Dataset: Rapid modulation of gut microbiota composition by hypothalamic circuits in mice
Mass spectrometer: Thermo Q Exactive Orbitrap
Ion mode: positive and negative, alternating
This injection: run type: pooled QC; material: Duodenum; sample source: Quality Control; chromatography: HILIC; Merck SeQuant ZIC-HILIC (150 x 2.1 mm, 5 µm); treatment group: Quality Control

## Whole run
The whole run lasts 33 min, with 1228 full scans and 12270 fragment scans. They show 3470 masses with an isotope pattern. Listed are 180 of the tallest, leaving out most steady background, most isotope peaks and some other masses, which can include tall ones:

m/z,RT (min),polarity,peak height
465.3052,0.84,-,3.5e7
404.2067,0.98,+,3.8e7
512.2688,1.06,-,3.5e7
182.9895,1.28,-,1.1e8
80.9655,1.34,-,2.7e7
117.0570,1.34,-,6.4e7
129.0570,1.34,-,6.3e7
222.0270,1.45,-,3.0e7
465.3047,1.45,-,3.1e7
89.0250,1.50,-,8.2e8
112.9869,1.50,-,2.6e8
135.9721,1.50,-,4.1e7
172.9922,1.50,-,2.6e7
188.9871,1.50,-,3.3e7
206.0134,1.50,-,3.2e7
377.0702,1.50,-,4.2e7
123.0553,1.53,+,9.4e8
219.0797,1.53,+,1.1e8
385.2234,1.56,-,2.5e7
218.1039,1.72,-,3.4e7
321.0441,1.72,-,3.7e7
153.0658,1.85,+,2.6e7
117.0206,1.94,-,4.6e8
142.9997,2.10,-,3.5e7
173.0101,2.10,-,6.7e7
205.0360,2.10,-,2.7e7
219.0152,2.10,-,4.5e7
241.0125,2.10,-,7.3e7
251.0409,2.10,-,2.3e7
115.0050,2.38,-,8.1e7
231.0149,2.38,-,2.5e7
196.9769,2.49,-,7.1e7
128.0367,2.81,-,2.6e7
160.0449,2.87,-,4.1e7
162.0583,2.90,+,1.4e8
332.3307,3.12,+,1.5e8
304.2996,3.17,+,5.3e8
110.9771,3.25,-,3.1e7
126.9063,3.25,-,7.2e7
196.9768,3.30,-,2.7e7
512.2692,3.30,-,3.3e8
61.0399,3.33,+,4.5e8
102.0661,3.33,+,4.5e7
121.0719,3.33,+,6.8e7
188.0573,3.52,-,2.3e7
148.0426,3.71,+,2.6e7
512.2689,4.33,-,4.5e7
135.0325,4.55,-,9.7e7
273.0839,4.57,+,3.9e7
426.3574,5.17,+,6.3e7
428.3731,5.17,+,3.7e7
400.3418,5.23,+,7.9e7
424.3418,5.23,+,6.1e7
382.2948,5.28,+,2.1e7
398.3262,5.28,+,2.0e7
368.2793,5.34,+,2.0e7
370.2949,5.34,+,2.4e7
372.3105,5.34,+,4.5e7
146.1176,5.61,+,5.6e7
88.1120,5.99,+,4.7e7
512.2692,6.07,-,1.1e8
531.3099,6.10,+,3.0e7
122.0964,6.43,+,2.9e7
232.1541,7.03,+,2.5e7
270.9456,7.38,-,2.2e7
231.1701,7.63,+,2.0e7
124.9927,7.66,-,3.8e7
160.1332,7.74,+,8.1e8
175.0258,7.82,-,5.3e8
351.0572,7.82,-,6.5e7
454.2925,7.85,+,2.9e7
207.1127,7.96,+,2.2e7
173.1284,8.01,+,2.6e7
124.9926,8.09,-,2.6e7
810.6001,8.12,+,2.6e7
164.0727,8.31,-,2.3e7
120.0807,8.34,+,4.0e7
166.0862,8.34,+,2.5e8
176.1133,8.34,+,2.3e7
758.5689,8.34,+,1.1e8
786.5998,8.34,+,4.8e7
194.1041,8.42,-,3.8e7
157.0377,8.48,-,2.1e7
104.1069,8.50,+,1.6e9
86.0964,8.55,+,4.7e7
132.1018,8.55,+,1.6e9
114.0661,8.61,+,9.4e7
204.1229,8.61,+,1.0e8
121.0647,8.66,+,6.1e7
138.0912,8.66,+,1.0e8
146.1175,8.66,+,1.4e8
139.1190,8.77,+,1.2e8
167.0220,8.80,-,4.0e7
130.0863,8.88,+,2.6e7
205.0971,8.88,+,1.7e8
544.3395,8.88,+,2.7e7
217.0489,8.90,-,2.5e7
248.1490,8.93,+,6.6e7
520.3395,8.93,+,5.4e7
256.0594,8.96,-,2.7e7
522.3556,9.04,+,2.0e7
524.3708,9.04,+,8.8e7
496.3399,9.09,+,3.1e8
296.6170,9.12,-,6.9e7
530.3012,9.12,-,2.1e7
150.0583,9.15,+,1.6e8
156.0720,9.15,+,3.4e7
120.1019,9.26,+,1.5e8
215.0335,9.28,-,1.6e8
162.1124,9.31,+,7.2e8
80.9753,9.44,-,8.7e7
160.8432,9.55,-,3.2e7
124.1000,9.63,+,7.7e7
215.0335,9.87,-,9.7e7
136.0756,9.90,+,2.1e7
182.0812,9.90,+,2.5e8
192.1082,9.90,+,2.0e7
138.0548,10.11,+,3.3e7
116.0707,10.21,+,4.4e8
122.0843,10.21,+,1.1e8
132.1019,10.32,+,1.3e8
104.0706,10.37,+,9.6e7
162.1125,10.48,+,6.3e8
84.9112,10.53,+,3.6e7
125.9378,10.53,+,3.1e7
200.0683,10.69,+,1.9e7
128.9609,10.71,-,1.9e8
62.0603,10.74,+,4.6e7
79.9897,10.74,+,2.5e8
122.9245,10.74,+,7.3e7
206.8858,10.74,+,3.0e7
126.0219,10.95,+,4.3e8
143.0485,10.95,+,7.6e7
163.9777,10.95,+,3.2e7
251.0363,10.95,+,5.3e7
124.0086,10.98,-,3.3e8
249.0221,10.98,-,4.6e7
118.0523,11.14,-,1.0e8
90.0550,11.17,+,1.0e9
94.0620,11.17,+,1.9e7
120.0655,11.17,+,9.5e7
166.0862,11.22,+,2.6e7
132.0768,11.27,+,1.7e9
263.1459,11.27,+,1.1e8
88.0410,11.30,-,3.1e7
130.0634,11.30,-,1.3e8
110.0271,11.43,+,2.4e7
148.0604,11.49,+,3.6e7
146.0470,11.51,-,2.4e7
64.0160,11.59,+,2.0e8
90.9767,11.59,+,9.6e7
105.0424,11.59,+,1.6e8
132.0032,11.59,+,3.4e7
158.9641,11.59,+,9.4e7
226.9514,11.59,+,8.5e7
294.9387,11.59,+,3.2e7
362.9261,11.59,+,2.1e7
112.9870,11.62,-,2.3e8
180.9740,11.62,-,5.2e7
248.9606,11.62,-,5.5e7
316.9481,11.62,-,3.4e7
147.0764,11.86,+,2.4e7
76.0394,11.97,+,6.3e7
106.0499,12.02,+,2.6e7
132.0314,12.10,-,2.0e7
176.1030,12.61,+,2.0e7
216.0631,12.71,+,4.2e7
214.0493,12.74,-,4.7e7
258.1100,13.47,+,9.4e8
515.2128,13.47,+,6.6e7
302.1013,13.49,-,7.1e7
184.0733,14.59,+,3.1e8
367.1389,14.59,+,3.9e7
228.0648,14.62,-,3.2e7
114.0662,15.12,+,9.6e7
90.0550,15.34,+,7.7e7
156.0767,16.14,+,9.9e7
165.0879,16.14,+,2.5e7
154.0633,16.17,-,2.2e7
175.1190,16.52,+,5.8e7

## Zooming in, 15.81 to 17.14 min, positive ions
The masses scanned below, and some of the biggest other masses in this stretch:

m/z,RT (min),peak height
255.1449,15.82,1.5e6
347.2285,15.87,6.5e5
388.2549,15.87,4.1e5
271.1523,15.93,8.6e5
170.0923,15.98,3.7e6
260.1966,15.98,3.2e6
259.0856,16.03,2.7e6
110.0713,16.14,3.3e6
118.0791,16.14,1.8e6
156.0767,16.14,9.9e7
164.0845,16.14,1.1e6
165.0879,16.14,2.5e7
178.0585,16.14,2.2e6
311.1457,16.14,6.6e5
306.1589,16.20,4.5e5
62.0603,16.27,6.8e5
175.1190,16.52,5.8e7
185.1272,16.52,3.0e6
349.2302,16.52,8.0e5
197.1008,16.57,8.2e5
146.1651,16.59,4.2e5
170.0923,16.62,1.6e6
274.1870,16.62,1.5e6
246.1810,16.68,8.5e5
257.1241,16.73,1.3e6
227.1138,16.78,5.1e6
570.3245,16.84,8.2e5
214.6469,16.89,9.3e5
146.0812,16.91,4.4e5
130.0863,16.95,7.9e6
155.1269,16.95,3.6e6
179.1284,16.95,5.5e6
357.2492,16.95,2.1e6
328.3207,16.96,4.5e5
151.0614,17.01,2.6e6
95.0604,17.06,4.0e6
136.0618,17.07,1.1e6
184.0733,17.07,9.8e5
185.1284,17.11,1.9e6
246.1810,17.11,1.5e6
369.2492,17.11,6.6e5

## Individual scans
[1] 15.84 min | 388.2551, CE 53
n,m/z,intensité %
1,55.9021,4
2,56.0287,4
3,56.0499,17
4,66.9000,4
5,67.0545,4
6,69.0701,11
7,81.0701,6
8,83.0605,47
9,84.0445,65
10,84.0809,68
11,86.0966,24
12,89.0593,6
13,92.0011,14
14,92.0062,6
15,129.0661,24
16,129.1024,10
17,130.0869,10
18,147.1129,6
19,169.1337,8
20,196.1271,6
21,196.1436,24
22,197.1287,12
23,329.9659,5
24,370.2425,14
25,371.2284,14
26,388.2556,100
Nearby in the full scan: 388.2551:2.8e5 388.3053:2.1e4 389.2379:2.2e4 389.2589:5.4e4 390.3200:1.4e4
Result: [M+H]+ of C17H33N5O5; a weak lead is glutaminylisoleucyllysine, CCC(C)C(NC(=O)C(N)CCC(N)=O)C(=O)NC(CCCCN)C(=O)O or something close to it. Likely class: Polypeptides.
Possible structures for C17H33N5O5 [M+H]+ (probability): glutaminylisoleucyllysine, CCC(C)C(NC(=O)C(N)CCC(N)=O)C(=O)NC(CCCCN)C(=O)O, p=0.24 | not listed, p=0.76
Peak formulas, by exact mass: m/z 56.0499 C3H6N+ | m/z 67.0545 C5H7+ | m/z 69.0701 C5H9+ | m/z 81.0701 C6H9+ | m/z 83.0605 C4H7N2+ | m/z 84.0445 C4H6NO+ | m/z 84.0809 C5H10N+ | m/z 86.0966 C5H12N+ | m/z 92.0011 C4N2O+• | m/z 129.0661 C5H9N2O2+ | m/z 129.1024 C6H13N2O+ | m/z 130.0869 C6H12NO2+ | m/z 147.1129 C6H15N2O2+ | m/z 169.1337 C9H17N2O+ | m/z 196.1436 C10H18N3O+ | m/z 197.1287 C10H17N2O2+ | m/z 371.2284 C17H31N4O5+ | m/z 388.2556 C17H34N5O5+ precursor

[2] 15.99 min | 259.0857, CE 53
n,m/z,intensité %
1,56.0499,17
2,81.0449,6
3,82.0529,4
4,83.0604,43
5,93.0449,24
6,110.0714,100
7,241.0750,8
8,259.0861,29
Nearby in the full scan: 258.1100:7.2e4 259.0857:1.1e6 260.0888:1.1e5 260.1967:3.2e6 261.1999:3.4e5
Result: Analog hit: Ser-His | NC(CO)C(=O)NC(Cc1cnc[nH]1)C(=O)O | [M+H]+ | delta +15.9772 | +S -O. That gives C9H14N4O3S ([M+H]+). The formula is firmer than the structure.
Peak formulas, by exact mass: m/z 56.0499 C3H6N+ | m/z 81.0449 C4H5N2+ | m/z 83.0604 C4H7N2+ | m/z 93.0449 C5H5N2+ | m/z 110.0714 C5H8N3+ | m/z 241.0750 C9H13N4O2S+ | m/z 259.0861 C9H15N4O3S+ precursor

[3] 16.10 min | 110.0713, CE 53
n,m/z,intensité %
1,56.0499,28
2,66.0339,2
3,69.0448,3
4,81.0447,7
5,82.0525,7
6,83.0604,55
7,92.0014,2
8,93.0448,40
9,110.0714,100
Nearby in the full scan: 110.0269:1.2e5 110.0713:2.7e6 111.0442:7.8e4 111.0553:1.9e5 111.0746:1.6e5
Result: Composition C5H8N3+; not identified further. May be an in-source fragment.
Peak formulas, by exact mass: m/z 56.0499 C3H6N+ | m/z 69.0448 C3H5N2+ | m/z 81.0447 C4H5N2+ | m/z 83.0604 C4H7N2+ | m/z 93.0448 C5H5N2+ | m/z 110.0714 C5H8N3+ precursor

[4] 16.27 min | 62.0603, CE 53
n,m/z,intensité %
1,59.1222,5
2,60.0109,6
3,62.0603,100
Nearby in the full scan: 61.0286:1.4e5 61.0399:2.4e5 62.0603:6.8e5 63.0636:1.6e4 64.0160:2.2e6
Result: Best ion formula, uncertain: C2H8NO+. May be an in-source fragment.

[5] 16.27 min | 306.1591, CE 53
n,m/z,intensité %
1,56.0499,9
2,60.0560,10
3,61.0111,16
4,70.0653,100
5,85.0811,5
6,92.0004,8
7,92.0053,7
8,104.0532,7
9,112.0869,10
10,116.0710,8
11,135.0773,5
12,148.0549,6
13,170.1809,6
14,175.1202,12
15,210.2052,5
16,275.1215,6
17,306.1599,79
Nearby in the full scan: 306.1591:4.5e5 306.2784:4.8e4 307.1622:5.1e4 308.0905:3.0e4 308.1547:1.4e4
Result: [M+H]+ of C11H23N5O3S; a weak lead is methionylarginine, CSCCC(N)C(=O)NC(CCCNC(=N)N)C(=O)O or something close to it.
Possible structures for C11H23N5O3S [M+H]+ (probability): methionylarginine, CSCCC(N)C(=O)NC(CCCNC(=N)N)C(=O)O, p=0.20 | Arginylmethionine, CSCCC(NC(=O)C(N)CCCNC(=N)N)C(=O)O, p=0.10 | not listed, p=0.70
Peak formulas, by exact mass: m/z 56.0499 C3H6N+ | m/z 61.0111 C2H5S+ | m/z 70.0653 C4H8N+ | m/z 104.0532 C4H10NS+ | m/z 112.0869 C5H10N3+ | m/z 116.0710 C5H10NO2+ | m/z 135.0773 C4H11N2O3+ | m/z 148.0549 C4H10N3OS+ | m/z 306.1599 C11H24N5O3S+ precursor

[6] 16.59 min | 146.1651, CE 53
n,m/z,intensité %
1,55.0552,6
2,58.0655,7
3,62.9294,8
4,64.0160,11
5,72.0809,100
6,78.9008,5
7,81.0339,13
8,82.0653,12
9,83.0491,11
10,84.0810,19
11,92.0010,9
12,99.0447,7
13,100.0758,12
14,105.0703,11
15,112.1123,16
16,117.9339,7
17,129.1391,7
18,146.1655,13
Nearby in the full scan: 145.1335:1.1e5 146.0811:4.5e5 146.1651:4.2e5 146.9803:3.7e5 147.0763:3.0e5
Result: Composition C7H20N3+; not identified further. May be an in-source fragment. The spectrum may be mixed.

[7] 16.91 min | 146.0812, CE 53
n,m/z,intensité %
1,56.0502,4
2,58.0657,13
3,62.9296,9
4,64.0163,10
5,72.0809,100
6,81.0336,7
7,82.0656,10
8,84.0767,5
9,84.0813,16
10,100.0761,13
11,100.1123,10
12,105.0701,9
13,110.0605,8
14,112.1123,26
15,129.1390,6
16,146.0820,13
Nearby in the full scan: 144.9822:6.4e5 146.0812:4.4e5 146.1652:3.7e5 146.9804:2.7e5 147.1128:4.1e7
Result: C6H12NO3+; most likely C6H11NO3 as [M+H]+. No structure assigned. The spectrum may be mixed.
Possible structures for C6H11NO3 [M+H]+ (probability): O=C(O)C1CCC(O)CN1, p=0.07 | 3-amino-4-methyl-2-oxopentanoic acid, CC(C)C(N)C(=O)C(=O)O, p=0.05 | 2-formamido-3-methylbutanoic acid, CC(C)C(NC=O)C(=O)O, p=0.05 | not listed, p=0.83
Peak formulas, by exact mass: m/z 56.0502 C3H6N+ | m/z 58.0657 C3H8N+ | m/z 72.0809 C4H10N+ | m/z 81.0336 C5H5O+ | m/z 82.0656 C5H8N+ | m/z 84.0813 C5H10N+ | m/z 100.0761 C5H10NO+ | m/z 110.0605 C6H8NO+ | m/z 146.0820 C6H12NO3+ precursor

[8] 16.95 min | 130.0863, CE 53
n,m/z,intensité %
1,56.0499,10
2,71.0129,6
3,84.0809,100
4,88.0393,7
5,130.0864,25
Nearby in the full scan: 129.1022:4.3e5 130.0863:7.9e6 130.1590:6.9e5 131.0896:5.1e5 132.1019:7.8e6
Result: Composition C6H12NO2+; not identified further. Likely class: Carboxylic acids and derivatives.
Peak formulas, by exact mass: m/z 56.0499 C3H6N+ | m/z 71.0129 C3H3O2+ | m/z 84.0809 C5H10N+ | m/z 88.0393 C3H6NO2+ | m/z 130.0864 C6H12NO2+ precursor

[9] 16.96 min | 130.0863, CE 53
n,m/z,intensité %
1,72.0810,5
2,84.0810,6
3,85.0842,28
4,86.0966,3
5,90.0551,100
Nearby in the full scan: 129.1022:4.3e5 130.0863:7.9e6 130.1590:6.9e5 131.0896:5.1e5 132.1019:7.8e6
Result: Composition C6H12NO2+; not identified further. Likely class: Carboxylic acids and derivatives.
Peak formulas, by exact mass: m/z 72.0810 C4H10N+ | m/z 84.0810 C5H10N+ | m/z 90.0551 C3H8NO2+

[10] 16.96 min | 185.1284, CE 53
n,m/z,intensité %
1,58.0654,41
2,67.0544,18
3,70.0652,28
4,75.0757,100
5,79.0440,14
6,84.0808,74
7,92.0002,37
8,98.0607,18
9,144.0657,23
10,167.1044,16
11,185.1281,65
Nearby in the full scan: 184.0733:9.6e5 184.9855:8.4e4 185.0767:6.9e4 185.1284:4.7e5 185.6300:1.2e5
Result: Composition C9H17N2O2+; not identified further.

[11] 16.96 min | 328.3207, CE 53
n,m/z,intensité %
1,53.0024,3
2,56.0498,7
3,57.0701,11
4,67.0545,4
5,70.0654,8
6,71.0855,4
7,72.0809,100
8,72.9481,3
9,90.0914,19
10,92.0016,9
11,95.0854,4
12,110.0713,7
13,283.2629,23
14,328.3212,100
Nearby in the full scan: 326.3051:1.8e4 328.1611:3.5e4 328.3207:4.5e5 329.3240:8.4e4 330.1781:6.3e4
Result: C20H42NO2+; most likely C20H41NO2 as [M+H]+. No structure assigned.
Possible structures for C20H41NO2 [M+H]+ (probability): 2-(dimethylamino)ethyl hexadecanoate, CCCCCCCCCCCCCCCC(=O)OCCN(C)C, p=0.16 | 1-(dimethylamino)ethyl hexadecanoate, CCCCCCCCCCCCCCCC(=O)OC(C)N(C)C, p=0.09 | not listed, p=0.75
Peak formulas, by exact mass: m/z 56.0498 C3H6N+ | m/z 57.0701 C4H9+ | m/z 70.0654 C4H8N+ | m/z 71.0855 C5H11+ | m/z 72.0809 C4H10N+ | m/z 90.0914 C4H12NO+ | m/z 283.2629 C18H35O2+ | m/z 328.3212 C20H42NO2+ precursor

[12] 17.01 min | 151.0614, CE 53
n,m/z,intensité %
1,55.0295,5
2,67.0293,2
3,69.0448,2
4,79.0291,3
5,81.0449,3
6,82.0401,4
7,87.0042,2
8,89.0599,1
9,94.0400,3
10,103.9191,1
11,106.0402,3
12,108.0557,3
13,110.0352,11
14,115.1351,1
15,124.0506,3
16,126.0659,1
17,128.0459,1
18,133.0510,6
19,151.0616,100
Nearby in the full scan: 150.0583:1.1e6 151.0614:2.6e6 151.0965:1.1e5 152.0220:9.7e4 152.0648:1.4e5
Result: Composition C6H7N4O+; not identified further.
Peak formulas, by exact mass: m/z 55.0295 C2H3N2+ | m/z 67.0293 C3H3N2+ | m/z 69.0448 C3H5N2+ | m/z 79.0291 C4H3N2+ | m/z 81.0449 C4H5N2+ | m/z 82.0401 C3H4N3+ | m/z 94.0400 C4H4N3+ | m/z 106.0402 C5H4N3+ | m/z 108.0557 C5H6N3+ | m/z 110.0352 C4H4N3O+ | m/z 124.0506 C5H6N3O+ | m/z 133.0510 C6H5N4+ | m/z 151.0616 C6H7N4O+ precursor

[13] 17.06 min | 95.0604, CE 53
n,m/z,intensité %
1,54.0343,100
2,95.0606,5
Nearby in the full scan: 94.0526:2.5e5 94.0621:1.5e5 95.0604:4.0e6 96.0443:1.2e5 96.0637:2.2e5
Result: Composition C5H7N2+; not identified further.
Peak formulas, by exact mass: m/z 54.0343 C3H4N+ | m/z 95.0606 C5H7N2+ precursor

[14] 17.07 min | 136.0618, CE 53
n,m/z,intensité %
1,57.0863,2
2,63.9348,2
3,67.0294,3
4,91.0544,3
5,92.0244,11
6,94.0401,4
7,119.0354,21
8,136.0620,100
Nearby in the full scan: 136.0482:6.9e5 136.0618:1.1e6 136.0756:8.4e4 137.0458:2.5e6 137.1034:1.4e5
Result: Composition C5H6N5+; not identified further. Likely class: Imidazopyrimidines.
Peak formulas, by exact mass: m/z 67.0294 C3H3N2+ | m/z 92.0244 C4H2N3+ | m/z 94.0401 C4H4N3+ | m/z 119.0354 C5H3N4+ | m/z 136.0620 C5H6N5+ precursor

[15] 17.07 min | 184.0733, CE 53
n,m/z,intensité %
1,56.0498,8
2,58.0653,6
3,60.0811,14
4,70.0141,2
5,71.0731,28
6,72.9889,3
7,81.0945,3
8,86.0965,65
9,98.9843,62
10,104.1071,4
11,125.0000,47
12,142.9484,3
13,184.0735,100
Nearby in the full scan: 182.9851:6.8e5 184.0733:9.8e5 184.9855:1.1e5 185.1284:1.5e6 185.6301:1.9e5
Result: Composition C5H15NO4P+; not identified further.
Peak formulas, by exact mass: m/z 56.0498 C3H6N+ | m/z 58.0653 C3H8N+ | m/z 60.0811 C3H10N+ | m/z 86.0965 C5H12N+ | m/z 98.9843 H4O4P+ | m/z 104.1071 C5H14NO+ | m/z 125.0000 C2H6O4P+ | m/z 184.0735 C5H15NO4P+ precursor

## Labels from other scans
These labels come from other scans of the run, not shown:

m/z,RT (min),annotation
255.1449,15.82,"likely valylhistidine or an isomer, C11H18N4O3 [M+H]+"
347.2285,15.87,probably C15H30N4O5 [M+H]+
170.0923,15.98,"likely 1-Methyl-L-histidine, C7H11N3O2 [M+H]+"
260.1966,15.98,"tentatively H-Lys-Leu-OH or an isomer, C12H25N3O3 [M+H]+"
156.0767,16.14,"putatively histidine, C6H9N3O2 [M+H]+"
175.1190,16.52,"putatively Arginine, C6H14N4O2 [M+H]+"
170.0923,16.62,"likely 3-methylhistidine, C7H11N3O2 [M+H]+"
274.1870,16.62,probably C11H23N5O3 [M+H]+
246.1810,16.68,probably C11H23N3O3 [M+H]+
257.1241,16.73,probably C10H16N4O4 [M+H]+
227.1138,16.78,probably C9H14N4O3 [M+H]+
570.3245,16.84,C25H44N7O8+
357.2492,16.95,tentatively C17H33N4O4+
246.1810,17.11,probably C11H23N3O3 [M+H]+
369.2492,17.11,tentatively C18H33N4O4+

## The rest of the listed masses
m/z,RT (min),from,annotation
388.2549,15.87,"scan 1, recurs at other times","tentatively glutaminylisoleucyllysine or an isomer, C17H33N5O5 [M+H]+ (perhaps background, or a peak's tail)"
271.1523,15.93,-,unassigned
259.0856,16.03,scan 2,probably C9H14N4O3S [M+H]+
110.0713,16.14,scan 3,C5H8N3+
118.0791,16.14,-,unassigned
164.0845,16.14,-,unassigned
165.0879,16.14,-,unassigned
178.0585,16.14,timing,probably [M+Na]+ of the molecule that gives 156.0767 (putatively histidine)
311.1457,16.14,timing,probably [2M+H]+ of the molecule that gives 156.0767 (putatively histidine)
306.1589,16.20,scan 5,"tentatively methionylarginine or an isomer, C11H23N5O3S [M+H]+"
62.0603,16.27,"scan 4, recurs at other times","tentatively C2H8NO+ (perhaps background, or a peak's tail)"
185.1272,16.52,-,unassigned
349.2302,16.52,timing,probably [2M+H]+ of the molecule that gives 175.1190 (putatively Arginine)
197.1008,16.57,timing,probably [M+Na]+ of the molecule that gives 175.1190 (putatively Arginine)
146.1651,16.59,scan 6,probably C7H20N3+ (the spectrum may be mixed)
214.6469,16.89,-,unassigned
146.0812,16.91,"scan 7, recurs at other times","probably C6H11NO3 [M+H]+ (the spectrum may be mixed) (perhaps background, or a peak's tail)"
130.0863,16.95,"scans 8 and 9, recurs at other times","C6H12NO2+ (perhaps background, or a peak's tail)"
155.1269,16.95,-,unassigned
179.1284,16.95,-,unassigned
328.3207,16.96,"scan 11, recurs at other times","probably C20H41NO2 [M+H]+ (perhaps background, or a peak's tail)"
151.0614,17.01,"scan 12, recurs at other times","C6H7N4O+ (perhaps background, or a peak's tail)"
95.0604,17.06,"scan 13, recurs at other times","C5H7N2+ (perhaps background, or a peak's tail)"
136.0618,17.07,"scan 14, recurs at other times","C5H6N5+ (perhaps background, or a peak's tail)"
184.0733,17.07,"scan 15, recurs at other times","C5H15NO4P+ (perhaps background, or a peak's tail)"
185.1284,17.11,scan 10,probably C9H17N2O2+

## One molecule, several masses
- At 16.14 min, 3 masses probably come from one molecule, putatively histidine (C6H9N3O2): 156.0767 [M+H]+, 178.0585 [M+Na]+ and 311.1457 [2M+H]+.
- At 16.52 min, 3 masses probably come from one molecule, putatively Arginine (C6H14N4O2): 175.1190 [M+H]+, 197.1008 [M+Na]+ and 349.2302 [2M+H]+.